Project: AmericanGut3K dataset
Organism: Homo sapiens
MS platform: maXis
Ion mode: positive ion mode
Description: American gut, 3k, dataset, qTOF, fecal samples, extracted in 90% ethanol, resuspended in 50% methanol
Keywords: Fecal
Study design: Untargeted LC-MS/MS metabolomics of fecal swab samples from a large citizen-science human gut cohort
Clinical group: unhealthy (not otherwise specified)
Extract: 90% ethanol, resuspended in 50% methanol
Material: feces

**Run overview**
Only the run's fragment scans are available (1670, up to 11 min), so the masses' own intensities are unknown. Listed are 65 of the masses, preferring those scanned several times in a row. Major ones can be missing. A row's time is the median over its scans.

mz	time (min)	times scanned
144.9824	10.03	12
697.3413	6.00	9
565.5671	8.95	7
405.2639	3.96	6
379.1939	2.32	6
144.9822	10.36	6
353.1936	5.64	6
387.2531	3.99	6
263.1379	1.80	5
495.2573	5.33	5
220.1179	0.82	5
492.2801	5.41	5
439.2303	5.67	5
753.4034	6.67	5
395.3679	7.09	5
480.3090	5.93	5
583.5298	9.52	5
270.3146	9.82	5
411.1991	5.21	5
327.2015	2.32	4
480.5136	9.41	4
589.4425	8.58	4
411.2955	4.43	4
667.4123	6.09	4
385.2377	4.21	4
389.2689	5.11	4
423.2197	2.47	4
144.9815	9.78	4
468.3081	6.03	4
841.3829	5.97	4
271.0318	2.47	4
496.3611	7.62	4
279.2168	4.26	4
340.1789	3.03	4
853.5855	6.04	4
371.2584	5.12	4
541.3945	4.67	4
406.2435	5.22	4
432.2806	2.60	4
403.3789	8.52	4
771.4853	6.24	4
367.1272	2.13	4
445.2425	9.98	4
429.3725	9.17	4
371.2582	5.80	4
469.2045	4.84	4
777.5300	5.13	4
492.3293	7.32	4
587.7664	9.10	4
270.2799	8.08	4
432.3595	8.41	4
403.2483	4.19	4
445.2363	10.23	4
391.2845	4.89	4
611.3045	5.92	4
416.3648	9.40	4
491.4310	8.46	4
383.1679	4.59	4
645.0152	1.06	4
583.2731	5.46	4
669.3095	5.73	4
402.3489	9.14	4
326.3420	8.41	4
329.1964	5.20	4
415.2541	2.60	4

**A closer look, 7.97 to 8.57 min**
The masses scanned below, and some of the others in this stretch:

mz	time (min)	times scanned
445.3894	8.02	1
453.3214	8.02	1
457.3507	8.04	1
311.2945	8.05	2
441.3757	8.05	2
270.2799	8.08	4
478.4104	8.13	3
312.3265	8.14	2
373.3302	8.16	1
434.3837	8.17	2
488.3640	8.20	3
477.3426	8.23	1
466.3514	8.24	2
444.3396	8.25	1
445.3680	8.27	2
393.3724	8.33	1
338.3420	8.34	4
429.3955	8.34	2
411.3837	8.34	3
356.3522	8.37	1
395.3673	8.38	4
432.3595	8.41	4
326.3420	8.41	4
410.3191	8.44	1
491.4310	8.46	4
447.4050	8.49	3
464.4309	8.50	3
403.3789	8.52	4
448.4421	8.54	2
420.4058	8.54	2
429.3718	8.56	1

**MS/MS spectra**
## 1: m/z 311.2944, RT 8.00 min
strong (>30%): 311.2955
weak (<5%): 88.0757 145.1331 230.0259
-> Best ion formula, uncertain: C20H39O2+.

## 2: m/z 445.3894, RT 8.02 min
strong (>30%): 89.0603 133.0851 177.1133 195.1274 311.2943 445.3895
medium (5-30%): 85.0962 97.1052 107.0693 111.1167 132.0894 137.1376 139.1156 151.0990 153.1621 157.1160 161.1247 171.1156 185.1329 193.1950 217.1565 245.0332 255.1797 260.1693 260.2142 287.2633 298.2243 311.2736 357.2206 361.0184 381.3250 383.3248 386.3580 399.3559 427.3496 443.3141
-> Best ion formula, uncertain: C26H53O5+. This ion alone may not settle the call.

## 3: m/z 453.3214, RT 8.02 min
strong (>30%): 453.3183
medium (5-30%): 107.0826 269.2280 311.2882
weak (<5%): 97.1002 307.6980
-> Best ion formula, uncertain: C26H45O6+. A better scan would help confirm this.

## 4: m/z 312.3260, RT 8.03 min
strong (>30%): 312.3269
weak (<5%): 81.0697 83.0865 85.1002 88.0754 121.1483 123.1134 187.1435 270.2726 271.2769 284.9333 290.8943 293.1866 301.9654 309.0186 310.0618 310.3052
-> Composition C20H42NO+; not identified further. A better scan would help confirm this.

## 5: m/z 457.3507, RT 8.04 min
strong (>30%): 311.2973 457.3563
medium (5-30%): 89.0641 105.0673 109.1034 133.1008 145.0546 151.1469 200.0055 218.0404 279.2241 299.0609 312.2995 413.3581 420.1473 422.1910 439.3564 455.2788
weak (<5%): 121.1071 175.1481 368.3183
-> Best ion formula, uncertain: C26H49O6+. A better scan would help confirm this.

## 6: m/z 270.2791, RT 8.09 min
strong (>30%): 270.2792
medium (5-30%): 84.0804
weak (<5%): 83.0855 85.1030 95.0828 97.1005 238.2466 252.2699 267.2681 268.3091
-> Composition C17H36NO+; not identified further. A better scan would help confirm this. (p = 0.95).
Structure candidates for C17H35NO [M+H]+, most likely first: Capsi-amide, CC(=O)NCCCCCCCCCCCCC(C)C 32%; something else 68%
Peaks: m/z 83.0855 C6H11+; m/z 84.0804 C5H10N+; m/z 97.1005 C7H13+; m/z 270.2792 precursor

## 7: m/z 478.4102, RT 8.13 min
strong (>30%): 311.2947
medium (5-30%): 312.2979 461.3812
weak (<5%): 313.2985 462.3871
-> Composition C26H56NO6+; not identified further. Much of the strong signal is not assigned to this ion.

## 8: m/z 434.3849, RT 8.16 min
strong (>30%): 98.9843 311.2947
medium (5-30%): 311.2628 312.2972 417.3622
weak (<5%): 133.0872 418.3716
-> Composition C24H52NO5+; not identified further. Much of the strong signal is not assigned to this ion.

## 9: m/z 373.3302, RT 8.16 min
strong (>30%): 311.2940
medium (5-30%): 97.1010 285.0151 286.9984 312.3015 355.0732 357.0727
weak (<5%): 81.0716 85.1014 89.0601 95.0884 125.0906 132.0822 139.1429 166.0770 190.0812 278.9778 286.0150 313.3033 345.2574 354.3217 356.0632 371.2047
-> Likely formula C22H44O4 ([M+H]+, ion C22H45O4+). A better scan would help confirm this. (p = 0.77).
Structure candidates for C22H44O4 [M+H]+, most likely first: 2-(2-hydroxyethoxy)ethyl octadecanoate, CCCCCCCCCCCCCCCCCC(=O)OCCOCCO 30%; 2-(2-hydroxyethoxy)ethyl 16-methylheptadecanoate, CC(C)CCCCCCCCCCCCCCC(=O)OCCOCCO 7%; 2-(2-hydroxyethoxy)ethyl 2-octyldecanoate, CCCCCCCCC(CCCCCCCC)C(=O)OCCOCCO 7%; something else 56%
Peaks: m/z 85.1014 C6H13+; m/z 97.1010 C7H13+; m/z 311.2940 C20H39O2+ loss of C2H6O2

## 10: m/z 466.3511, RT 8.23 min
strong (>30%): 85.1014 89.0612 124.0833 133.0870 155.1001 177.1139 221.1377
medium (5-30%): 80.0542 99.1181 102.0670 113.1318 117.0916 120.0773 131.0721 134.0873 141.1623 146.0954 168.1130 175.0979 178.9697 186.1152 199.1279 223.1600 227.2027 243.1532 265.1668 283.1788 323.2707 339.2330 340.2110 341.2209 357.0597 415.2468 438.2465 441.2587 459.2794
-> Best ion formula, uncertain: C27H48NO5+. A better scan would help confirm this.

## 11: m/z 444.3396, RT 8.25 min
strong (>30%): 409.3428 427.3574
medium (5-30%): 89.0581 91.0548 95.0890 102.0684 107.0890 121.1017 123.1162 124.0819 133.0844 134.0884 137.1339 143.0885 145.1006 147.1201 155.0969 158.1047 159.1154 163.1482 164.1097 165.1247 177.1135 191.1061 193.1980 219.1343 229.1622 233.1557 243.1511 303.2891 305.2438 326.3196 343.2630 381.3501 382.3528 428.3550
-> Low-mass fragments fit 163.1482 C12H19+, 145.1006 C11H13+, 123.1162 C9H15+. No formula scored well. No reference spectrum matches.

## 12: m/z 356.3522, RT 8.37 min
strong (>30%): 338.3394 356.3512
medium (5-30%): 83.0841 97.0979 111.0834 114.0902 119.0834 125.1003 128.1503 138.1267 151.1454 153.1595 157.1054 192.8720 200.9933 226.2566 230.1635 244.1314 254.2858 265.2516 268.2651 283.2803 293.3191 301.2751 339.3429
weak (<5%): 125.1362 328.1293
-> Likely formula C22H45NO2 ([M+H]+, ion C22H46NO2+).

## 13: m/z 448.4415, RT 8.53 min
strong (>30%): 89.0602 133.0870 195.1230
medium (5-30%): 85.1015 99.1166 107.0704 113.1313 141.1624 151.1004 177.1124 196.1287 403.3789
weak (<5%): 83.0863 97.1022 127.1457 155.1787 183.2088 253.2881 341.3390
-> Low-mass fragments fit 107.0704 C4H11O3+, 99.1166 C7H15+, 85.1015 C6H13+. No formula scored well. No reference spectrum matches.

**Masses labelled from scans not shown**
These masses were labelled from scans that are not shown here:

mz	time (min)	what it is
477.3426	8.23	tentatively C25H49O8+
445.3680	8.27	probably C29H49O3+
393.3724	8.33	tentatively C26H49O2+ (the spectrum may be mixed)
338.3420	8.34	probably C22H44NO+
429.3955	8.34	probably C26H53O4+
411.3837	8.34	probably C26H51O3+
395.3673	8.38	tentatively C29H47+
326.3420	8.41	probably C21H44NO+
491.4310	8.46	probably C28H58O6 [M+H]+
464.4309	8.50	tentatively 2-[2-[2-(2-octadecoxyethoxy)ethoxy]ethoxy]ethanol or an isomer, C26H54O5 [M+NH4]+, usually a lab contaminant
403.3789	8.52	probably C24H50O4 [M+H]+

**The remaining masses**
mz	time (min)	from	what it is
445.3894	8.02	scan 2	tentatively C26H53O5+
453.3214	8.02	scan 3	tentatively C26H45O6+
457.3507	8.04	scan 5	tentatively C26H49O6+
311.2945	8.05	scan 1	tentatively C20H39O2+
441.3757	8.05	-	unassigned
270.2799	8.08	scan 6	probably C17H36NO+
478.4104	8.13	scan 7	probably C26H56NO6+ (the spectrum may be mixed)
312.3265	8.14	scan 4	probably C20H42NO+
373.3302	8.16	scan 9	probably C22H44O4 [M+H]+
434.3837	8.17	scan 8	probably C24H52NO5+ (the spectrum may be mixed)
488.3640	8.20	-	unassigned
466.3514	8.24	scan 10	tentatively C27H48NO5+
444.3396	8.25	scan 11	unassigned
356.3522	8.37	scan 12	probably C22H45NO2 [M+H]+
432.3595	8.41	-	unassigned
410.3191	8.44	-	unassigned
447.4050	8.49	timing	probably [M+H]+ of the molecule that gives 464.4309 (C26H54O5), usually a lab contaminant
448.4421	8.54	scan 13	unassigned
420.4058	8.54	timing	probably [M+NH4]+ of the molecule that gives 403.3789 (C24H50O4)
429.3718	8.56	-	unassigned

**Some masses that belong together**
- At 8.50 min, 2 masses probably come from one molecule, tentatively 2-[2-[2-(2-octadecoxyethoxy)ethoxy]ethoxy]ethanol or an isomer (C26H54O5), usually a lab contaminant: 464.4309 [M+NH4]+ and 447.4050 [M+H]+.
- At 8.52 min, 2 masses probably come from one molecule, C24H50O4: 403.3789 [M+H]+ and 420.4058 [M+NH4]+.